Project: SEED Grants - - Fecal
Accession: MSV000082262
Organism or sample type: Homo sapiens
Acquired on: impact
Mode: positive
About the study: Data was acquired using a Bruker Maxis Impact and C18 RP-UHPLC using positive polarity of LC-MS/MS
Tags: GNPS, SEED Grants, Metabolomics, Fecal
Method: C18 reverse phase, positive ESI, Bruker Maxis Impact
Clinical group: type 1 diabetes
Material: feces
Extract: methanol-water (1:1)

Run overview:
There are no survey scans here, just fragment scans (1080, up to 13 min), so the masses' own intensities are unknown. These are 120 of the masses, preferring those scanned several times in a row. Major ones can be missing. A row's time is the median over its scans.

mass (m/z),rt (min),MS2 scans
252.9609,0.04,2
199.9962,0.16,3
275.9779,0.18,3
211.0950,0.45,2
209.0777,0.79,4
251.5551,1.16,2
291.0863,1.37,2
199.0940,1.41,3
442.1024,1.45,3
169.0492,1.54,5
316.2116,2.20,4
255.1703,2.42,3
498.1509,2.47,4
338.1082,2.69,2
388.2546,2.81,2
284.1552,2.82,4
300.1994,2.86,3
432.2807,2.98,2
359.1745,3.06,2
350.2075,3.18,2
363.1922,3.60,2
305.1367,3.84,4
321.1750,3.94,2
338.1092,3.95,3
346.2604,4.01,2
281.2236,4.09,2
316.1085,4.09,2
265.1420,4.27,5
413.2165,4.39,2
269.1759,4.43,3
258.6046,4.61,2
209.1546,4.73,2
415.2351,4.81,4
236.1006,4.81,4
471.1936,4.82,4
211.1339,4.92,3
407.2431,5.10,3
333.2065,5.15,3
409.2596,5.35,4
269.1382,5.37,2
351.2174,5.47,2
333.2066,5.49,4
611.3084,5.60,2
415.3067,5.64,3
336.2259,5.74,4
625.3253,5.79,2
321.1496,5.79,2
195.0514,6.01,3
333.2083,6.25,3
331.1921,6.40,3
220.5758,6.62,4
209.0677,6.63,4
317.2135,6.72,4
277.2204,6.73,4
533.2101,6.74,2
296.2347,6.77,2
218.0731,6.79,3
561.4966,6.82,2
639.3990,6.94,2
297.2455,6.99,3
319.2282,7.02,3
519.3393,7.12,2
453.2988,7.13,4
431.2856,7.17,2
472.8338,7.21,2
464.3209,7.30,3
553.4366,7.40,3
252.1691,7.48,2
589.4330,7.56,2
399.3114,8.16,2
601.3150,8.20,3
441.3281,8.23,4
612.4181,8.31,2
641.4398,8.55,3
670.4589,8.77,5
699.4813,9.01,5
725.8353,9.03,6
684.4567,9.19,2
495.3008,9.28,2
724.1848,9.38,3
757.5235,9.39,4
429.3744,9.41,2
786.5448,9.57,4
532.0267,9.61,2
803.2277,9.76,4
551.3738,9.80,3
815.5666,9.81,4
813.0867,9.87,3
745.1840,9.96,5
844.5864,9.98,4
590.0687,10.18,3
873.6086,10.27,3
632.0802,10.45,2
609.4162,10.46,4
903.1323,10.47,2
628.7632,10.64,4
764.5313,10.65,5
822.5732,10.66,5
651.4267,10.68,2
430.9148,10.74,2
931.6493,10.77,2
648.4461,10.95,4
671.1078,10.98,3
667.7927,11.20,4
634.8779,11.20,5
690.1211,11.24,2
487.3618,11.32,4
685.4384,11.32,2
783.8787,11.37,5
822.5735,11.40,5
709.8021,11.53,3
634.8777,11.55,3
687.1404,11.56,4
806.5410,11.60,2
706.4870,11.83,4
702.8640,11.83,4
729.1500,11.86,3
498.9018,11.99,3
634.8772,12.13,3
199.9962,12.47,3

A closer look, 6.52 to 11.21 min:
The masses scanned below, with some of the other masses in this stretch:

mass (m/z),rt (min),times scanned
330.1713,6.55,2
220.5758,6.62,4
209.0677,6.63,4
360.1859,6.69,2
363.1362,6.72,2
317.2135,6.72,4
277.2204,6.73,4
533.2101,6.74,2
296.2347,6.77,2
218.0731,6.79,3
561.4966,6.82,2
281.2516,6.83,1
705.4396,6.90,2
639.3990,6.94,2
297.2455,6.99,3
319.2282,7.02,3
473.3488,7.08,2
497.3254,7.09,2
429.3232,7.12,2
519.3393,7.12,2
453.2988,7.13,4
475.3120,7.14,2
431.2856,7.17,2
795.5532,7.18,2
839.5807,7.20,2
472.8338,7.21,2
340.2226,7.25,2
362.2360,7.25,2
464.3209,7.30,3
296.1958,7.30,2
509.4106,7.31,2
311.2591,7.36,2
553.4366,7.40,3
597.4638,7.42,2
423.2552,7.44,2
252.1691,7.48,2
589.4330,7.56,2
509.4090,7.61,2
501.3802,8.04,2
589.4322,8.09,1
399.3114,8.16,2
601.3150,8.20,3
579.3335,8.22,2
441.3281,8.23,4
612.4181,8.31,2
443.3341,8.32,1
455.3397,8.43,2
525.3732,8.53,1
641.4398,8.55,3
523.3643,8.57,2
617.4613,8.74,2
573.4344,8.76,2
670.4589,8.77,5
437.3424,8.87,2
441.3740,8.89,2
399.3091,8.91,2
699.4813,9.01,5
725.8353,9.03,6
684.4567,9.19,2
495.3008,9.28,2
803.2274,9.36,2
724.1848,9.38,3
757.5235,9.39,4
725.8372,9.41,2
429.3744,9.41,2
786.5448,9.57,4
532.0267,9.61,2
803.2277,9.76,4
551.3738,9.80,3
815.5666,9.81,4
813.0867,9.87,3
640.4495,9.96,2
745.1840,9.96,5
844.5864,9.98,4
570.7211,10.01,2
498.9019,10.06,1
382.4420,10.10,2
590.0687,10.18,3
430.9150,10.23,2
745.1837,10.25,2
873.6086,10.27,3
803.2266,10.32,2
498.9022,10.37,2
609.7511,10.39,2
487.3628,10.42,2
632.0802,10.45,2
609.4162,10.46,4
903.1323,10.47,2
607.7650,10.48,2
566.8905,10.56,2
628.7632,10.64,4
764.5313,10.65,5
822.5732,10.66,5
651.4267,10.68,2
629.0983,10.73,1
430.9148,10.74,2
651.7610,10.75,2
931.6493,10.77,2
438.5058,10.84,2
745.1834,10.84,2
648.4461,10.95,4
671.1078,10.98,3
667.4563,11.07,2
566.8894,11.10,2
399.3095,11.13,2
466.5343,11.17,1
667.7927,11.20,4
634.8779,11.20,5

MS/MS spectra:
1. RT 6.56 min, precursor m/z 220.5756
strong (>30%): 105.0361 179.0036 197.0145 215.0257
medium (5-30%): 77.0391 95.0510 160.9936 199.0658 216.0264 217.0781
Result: No formula scored well. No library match.

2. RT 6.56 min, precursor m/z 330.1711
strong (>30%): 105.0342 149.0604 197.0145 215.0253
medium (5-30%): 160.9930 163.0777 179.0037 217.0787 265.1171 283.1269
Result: No formula scored well. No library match.

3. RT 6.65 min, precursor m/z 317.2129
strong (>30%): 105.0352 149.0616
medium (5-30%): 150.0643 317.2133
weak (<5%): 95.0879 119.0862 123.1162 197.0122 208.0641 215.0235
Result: Ranked ion formulas (unconfirmed): C20H29O3+, score 0.64; C18H30NaO3+, score 0.08. If C20H29O3+: fragment formulas: 149.0616 C9H9O2+, 105.0352 C7H5O+. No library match.

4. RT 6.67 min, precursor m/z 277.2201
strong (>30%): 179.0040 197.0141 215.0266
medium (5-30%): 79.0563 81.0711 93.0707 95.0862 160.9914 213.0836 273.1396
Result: Best ion formula, uncertain: C18H29O2+. Much of the strong signal is not assigned to this ion.

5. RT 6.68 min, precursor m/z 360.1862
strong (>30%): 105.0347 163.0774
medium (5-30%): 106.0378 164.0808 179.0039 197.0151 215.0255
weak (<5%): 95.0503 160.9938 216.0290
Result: [M+NH4]+ of C20H22O5; best candidate, uncertain: Di(propylene glycol) dibenzoate, CC(COCC(C)OC(=O)c1ccccc1)OC(=O)c1ccccc1. Estimated probability 0.62.
Possible structures for C20H22O5 [M+NH4]+ (probability): Di(propylene glycol) dibenzoate, CC(COCC(C)OC(=O)c1ccccc1)OC(=O)c1ccccc1, p=0.62 | 2-(2-benzoyloxypropoxy)propyl benzoate, CC(COC(=O)c1ccccc1)OCC(C)OC(=O)c1ccccc1, p=0.14 | 2-(1-benzoyloxypropan-2-yloxy)propyl benzoate, CC(COC(=O)c1ccccc1)OC(C)COC(=O)c1ccccc1, p=0.06 | 3-(3-benzoyloxypropoxy)propyl benzoate, O=C(OCCCOCCCOC(=O)c1ccccc1)c1ccccc1, p=0.04 | something else, p=0.14
Fragment ions: 163.0774: C10H11O2+ | 105.0347: C7H5O+

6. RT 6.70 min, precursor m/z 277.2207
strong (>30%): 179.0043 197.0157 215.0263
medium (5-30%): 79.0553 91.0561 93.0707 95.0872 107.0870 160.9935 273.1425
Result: Low-mass fragments fit 107.0870 C8H11+, 95.0872 C7H11+. No formula scored well. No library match.

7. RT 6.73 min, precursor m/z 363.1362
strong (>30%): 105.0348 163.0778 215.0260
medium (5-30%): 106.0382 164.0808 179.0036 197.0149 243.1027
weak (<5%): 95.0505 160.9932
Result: Ranked ion formulas (unconfirmed): C18H23N2O4S+, score 0.10. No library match.

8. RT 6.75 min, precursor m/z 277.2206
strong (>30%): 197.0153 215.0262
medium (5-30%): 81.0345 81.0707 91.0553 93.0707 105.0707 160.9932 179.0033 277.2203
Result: No formula scored well. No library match.

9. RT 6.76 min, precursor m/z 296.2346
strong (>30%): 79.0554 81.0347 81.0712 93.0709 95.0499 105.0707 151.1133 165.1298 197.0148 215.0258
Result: Low-mass fragments fit 93.0709 C7H9+, 81.0712 C6H9+, 79.0554 C6H7+. No formula scored well. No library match.

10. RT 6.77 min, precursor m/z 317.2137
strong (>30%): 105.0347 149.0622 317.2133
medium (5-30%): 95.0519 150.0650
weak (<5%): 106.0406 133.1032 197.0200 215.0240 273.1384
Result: Best ion formula, uncertain: C20H29O3+. This spectrum alone may not be enough to confirm it. Much of the strong signal is not assigned to this ion.

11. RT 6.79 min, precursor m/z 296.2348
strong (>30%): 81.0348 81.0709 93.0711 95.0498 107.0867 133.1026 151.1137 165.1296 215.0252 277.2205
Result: Ranked ion formulas (unconfirmed): C16H30N3O2+, score 0.73. Top candidate: [M+H]+ of C16H29N3O2. If C16H30N3O2+: fragment formulas: 165.1296 C11H17O+, 151.1137 C10H15O+, 133.1026 C10H13+, 107.0867 C8H11+, 95.0498 C6H7O+, 93.0711 C7H9+, 81.0709 C6H9+, 81.0348 C5H5O+. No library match.

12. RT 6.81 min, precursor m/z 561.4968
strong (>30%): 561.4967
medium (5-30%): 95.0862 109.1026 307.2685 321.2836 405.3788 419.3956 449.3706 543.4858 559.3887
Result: Losses from the precursor: H2O to 543.4858. Low-mass fragments fit 109.1026 C8H13+. No formula scored well. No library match.

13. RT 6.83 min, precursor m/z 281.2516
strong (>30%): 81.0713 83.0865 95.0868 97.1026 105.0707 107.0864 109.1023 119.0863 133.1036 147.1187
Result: The ion is C18H33O2+. Estimated probability 1.00. Class: Fatty Acyls.
Fragment ions: 147.1187: C11H15+ | 119.0863: C9H11+ | 109.1023: C8H13+ | 107.0864: C8H11+ | 105.0707: C8H9+ | 97.1026: C7H13+ | 95.0868: C7H11+ | 83.0865: C6H11+ | 81.0713: C6H9+

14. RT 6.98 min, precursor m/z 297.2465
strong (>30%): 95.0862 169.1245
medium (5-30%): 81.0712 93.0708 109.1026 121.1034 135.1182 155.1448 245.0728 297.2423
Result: The ion is C18H33O3+. A better scan would help confirm this. Estimated probability 0.91.
Fragment ions: 297.2423: C18H33O3+ (precursor) | 169.1245: C10H17O2+ | 155.1448: C10H19O+ | 135.1182: C10H15+ | 109.1026: C8H13+ | 95.0862: C7H11+ | 93.0708: C7H9+ | 81.0712: C6H9+

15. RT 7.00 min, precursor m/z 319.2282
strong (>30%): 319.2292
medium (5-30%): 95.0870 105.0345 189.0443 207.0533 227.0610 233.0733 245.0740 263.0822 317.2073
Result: Best ion formula, uncertain: C20H31O3+. A better scan would help confirm this.

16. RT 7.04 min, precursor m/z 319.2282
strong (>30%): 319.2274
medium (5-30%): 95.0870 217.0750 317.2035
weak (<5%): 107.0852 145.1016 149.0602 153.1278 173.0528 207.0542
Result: The ion is C18H32NaO3+. This ion alone may not settle the call.

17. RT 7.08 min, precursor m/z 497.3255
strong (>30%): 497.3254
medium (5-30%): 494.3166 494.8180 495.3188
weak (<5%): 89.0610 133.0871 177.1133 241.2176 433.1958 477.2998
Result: Low-mass fragments fit 89.0610 C4H9O2+. Often a marker: 89.0610 (polyethylene glycol unit); isomers are possible. No formula scored well. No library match.

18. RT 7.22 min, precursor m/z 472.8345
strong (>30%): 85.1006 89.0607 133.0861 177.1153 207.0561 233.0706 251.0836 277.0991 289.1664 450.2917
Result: Low-mass fragments fit 89.0607 C4H9O2+, 85.1006 C6H13+. Often a marker: 89.0607 (polyethylene glycol unit); isomers are possible. No formula scored well. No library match.

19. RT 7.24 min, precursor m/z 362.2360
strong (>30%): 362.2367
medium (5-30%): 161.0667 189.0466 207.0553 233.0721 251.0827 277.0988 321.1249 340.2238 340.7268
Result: Probably not a sample metabolite as such: calcium adduct ion, CaC17H39N2OCl+. Estimated probability 0.65.

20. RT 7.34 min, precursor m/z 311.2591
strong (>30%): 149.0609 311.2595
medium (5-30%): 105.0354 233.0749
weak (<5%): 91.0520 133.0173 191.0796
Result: Ranked ion formulas (unconfirmed): C19H35O3+, score 0.51. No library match.

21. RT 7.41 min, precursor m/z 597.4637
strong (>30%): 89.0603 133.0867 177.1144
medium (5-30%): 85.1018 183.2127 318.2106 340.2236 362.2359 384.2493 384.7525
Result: Best ion formula, uncertain: C31H65O10+. This spectrum alone may not be enough to confirm it. Estimated probability 0.54.
Possible structures for C31H64O10 [M+H]+ (probability): CCCCOC(C)COC(C)COC(C)COC(C)COC(C)COC(C)COC(C)COC(C)COC(C)CO, p=0.07 | CCCCOCC(C)OCC(C)OCC(C)OCC(C)OCC(C)OCC(C)OCC(C)OCC(C)OCC(C)O, p=0.07 | something else, p=0.86
Fragment ions: 183.2127: C13H27+ | 177.1144: C8H17O4+ | 133.0867: C6H13O3+ | 89.0603: C4H9O2+ | 85.1018: C6H13+

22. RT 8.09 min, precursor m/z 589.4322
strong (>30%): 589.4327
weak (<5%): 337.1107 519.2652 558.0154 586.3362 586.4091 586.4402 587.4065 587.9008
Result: Best ion formula, uncertain: C30H62NaO9+. This ion alone may not settle the call.

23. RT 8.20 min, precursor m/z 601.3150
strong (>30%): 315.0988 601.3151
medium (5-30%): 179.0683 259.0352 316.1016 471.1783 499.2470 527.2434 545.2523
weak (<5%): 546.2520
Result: C28H51NaO10P+; most likely C28H51O10P as [M+Na]+. No structure assigned. A better scan would help confirm this. Estimated probability 0.75.
Fragment ions: 601.3151: C28H51NaO10P+ (precursor) | 545.2523: C24H43NaO10P+ | 527.2434: C24H41NaO9P+ | 471.1783: C20H33NaO9P+ | 179.0683: C8H12NaO3+

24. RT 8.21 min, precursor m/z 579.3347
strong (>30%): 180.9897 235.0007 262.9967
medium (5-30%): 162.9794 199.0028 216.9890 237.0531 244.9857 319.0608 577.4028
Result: Comes out with scan 23, and the two masses fit one molecule, C28H51O10P, as [M+Na]+ there and [M+H]+ here. So this ion is probably C28H52O10P+.
Fragment ions: 244.9857: C8H6O7P+ | 216.9890: C7H6O6P+ | 180.9897: C4H6O6P+ | 162.9794: C4H4O5P+

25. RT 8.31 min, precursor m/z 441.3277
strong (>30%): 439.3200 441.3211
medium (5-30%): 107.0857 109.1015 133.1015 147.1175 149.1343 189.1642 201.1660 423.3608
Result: Low-mass fragments fit 149.1343 C11H17+. No formula scored well. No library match.

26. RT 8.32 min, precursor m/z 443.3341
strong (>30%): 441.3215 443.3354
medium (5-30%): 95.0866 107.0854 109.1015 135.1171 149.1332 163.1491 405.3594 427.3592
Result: Low-mass fragments fit 163.1491 C12H19+, 95.0866 C7H11+. No formula scored well. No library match.

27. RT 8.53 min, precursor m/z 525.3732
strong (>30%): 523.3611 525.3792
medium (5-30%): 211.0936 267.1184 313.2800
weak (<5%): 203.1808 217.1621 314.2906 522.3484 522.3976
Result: C28H54NaO7+; most likely C28H54O7 as [M+Na]+. No structure assigned.

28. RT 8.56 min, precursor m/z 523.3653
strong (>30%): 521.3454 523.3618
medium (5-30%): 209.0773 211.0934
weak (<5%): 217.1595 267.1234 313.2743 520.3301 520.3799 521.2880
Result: Best ion formula, uncertain: C28H52NaO7+.

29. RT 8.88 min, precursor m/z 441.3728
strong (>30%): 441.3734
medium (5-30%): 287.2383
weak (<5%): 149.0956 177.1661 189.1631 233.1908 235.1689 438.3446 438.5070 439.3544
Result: [M+H]+ of C30H48O2; probably 11-oxo-alpha-amyrin, CC1CCC2(C)CCC3(C)C(=CC(=O)C4C5(C)CCC(O)C(C)(C)C5CCC43C)C2C1C or a near isomer. Estimated probability 0.71. Class: Prenol lipids.
Possible structures for C30H48O2 [M+H]+ (probability): 11-oxo-alpha-amyrin, CC1CCC2(C)CCC3(C)C(=CC(=O)C4C5(C)CCC(O)C(C)(C)C5CCC43C)C2C1C, p=0.34 | 11-oxo-beta-amyrin, CC1(C)CCC2(C)CCC3(C)C(=CC(=O)C4C5(C)CCC(O)C(C)(C)C5CCC43C)C2C1, p=0.16 | something else, p=0.50
Fragment ions: 441.3734: C30H49O2+ (precursor) | 287.2383: C20H31O+ | 235.1689: C15H23O2+ | 233.1908: C16H25O+ | 189.1631: C14H21+ | 177.1661: C13H21+ | 149.0956: C10H13O+

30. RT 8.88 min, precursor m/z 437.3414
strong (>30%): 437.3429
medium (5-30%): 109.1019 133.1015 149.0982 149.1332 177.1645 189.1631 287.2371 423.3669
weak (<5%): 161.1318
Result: Best ion formula, uncertain: C30H45O2+. Estimated probability 0.82.
Fragment ions: 437.3429: C30H45O2+ (precursor) | 287.2371: C20H31O+ | 189.1631: C14H21+ | 177.1645: C13H21+ | 161.1318: C12H17+ | 149.1332: C11H17+ | 149.0982: C10H13O+ | 133.1015: C10H13+ | 109.1019: C8H13+

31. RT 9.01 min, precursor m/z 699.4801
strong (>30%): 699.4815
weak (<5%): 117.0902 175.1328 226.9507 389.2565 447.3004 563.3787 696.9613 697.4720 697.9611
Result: Best ion formula, uncertain: C38H69NO8P+. The selected precursor is its M+1 isotope peak.

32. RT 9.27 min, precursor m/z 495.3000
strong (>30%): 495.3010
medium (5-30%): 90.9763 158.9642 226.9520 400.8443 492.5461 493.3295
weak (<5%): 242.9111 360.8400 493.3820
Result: The ion is C29H45NaO3P+. This ion alone may not settle the call.

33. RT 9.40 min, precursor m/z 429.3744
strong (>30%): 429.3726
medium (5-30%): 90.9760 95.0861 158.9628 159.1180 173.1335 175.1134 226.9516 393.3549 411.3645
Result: The ion is C29H49O2+. Estimated probability 0.99.
Fragment ions: 429.3726: C29H49O2+ (precursor) | 411.3645: C29H47O+ | 393.3549: C29H45+ | 175.1134: C12H15O+ | 173.1335: C13H17+ | 159.1180: C12H15+ | 95.0861: C7H11+

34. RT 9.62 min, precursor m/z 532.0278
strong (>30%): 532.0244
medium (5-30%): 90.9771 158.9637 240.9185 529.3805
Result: Reads as inorganic or metal-containing ion. Estimated probability 0.80.

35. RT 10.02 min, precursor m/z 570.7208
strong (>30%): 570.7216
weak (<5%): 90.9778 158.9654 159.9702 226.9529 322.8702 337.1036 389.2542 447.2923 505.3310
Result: Reads as inorganic or metal-containing ion. Estimated probability 0.80.

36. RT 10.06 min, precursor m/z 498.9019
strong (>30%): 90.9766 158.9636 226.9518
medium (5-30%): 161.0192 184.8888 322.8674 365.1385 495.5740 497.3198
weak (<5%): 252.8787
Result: Reads as salt cluster ion. Estimated probability 0.96.

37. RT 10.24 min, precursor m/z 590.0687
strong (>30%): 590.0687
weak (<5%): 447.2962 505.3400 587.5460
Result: Reads as inorganic or metal-containing ion. A better scan would help confirm this. Estimated probability 0.78.

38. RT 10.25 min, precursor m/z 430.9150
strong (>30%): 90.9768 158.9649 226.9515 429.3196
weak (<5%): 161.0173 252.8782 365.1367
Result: Reads as salt cluster ion. Estimated probability 0.80.

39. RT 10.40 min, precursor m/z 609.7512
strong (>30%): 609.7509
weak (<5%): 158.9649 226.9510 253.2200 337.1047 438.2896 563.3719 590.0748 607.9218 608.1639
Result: Reads as inorganic or metal-containing ion. A better scan would help confirm this. Estimated probability 0.77.

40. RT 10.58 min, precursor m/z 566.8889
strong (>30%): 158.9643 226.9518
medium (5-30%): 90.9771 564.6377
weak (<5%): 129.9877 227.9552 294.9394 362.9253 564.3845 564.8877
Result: Reads as salt cluster ion. Estimated probability 0.80.

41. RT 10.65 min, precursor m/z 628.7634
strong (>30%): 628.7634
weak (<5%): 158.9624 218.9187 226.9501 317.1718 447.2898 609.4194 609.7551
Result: Reads as inorganic or metal-containing ion. A better scan would help confirm this. Estimated probability 0.75.

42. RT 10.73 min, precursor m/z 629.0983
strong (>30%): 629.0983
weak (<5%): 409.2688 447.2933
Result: Reads as inorganic or metal-containing ion. A better scan would help confirm this. Estimated probability 0.57.

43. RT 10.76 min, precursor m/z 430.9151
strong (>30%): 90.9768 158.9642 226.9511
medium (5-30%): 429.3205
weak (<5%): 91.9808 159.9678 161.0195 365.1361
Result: Reads as salt cluster ion. Estimated probability 0.80.

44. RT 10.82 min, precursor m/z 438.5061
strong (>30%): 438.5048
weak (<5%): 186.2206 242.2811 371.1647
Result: Tentatively Dimethyl-ditetradecylammonium, CCCCCCCCCCCCCC[N+](C)(C)CCCCCCCCCCCCCC or a related isomer (C30H64N, [M]+).

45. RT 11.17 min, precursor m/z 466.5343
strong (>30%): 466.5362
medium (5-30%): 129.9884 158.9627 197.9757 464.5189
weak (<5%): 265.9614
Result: Reads as inorganic or metal-containing ion. A better scan would help confirm this. Estimated probability 0.76.

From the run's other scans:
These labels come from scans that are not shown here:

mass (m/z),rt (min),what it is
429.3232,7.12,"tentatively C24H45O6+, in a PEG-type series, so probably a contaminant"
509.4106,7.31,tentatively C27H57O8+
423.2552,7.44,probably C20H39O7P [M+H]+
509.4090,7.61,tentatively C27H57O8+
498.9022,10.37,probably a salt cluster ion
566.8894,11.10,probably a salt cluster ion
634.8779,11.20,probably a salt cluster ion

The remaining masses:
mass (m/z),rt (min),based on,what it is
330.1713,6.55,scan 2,unassigned
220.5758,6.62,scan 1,unassigned
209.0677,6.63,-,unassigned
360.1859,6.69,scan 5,"tentatively Di(propylene glycol) dibenzoate, C20H22O5 [M+NH4]+, usually a lab contaminant"
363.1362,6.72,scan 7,unassigned
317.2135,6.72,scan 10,tentatively C20H29O3+ (the spectrum may be mixed)
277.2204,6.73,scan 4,tentatively C18H29O2+ (the spectrum may be mixed)
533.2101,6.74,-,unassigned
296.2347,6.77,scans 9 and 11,unassigned
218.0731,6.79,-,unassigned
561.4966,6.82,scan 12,unassigned
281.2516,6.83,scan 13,C18H33O2+
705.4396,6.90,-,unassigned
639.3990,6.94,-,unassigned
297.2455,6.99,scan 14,probably C18H33O3+
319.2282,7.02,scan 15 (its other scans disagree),tentatively C20H31O3+
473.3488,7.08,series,"likely an ethoxylated polymer, in a series 44.026 Da apart in neutral mass"
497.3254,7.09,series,"likely an ethoxylated polymer, in a series 44.026 Da apart in neutral mass"
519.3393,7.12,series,"likely an ethoxylated polymer, in a series 44.026 Da apart in neutral mass"
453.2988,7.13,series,"likely an ethoxylated polymer, in a series 44.026 Da apart in neutral mass"
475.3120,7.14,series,"likely an ethoxylated polymer, in a series 44.026 Da apart in neutral mass"
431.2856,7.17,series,"likely an ethoxylated polymer, in a series 44.026 Da apart in neutral mass"
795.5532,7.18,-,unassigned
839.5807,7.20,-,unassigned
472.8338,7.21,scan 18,unassigned
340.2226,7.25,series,"likely an ethoxylated polymer, in a series 44.026 Da apart in neutral mass"
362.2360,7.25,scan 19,"probably a calcium adduct ion, in a PEG-type series, so probably a contaminant"
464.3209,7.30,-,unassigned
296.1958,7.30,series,"likely an ethoxylated polymer, in a series 44.026 Da apart in neutral mass"
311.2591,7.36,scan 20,unassigned
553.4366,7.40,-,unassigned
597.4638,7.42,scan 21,tentatively C31H65O10+
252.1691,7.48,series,"likely an ethoxylated polymer, in a series 44.026 Da apart in neutral mass"
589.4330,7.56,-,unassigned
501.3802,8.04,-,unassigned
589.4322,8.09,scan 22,tentatively C30H62NaO9+
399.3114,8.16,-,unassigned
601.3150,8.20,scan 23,probably C28H51O10P [M+Na]+
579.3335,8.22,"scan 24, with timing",probably [M+H]+ of the molecule that gives 601.3150 (C28H51O10P)
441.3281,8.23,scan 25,unassigned
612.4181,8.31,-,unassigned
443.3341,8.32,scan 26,unassigned
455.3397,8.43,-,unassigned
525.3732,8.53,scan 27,probably C28H54O7 [M+Na]+
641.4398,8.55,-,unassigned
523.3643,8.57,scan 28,tentatively C28H52NaO7+
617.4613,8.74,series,"likely an ethoxylated polymer, in a series 44.026 Da apart in neutral mass"
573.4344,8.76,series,"likely an ethoxylated polymer, in a series 44.026 Da apart in neutral mass"
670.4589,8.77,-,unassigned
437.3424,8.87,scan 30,tentatively C30H45O2+
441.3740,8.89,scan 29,"likely 11-oxo-alpha-amyrin or an isomer, C30H48O2 [M+H]+"
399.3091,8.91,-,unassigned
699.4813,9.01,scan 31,perhaps an isotope peak of C38H69NO8P+
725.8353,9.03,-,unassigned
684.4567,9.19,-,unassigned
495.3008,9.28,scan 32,probably C29H45NaO3P+
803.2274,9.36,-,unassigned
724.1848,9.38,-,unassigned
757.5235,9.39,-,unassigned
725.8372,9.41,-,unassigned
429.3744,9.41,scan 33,C29H49O2+
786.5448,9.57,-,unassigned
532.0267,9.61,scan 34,probably an inorganic or metal-containing ion
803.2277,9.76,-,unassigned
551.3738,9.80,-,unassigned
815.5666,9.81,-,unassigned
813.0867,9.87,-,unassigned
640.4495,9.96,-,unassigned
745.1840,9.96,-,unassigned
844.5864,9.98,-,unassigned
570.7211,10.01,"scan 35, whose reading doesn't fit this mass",unassigned
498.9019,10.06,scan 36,probably a salt cluster ion
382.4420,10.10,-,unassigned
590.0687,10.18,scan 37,probably an inorganic or metal-containing ion
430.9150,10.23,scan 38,probably a salt cluster ion
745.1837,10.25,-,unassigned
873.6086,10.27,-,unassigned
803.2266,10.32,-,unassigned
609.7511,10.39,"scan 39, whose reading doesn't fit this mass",unassigned
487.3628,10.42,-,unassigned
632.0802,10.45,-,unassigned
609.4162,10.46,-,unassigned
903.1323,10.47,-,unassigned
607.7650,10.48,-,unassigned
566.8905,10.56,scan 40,probably a salt cluster ion
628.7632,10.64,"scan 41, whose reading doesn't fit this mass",unassigned
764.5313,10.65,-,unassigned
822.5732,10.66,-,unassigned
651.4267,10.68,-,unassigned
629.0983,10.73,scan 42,probably an inorganic or metal-containing ion
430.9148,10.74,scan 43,probably a salt cluster ion
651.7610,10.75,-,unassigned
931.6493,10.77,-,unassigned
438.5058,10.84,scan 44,"tentatively Dimethyl-ditetradecylammonium or an isomer, C30H64N [M]+, usually a lab contaminant"
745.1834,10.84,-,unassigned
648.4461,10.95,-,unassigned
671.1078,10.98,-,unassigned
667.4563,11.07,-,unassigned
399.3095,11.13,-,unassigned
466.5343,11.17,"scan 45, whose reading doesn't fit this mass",unassigned
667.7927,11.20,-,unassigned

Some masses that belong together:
- At 8.20 min, 2 masses probably come from one molecule, C28H51O10P: 601.3150 [M+Na]+ and 579.3335 [M+H]+.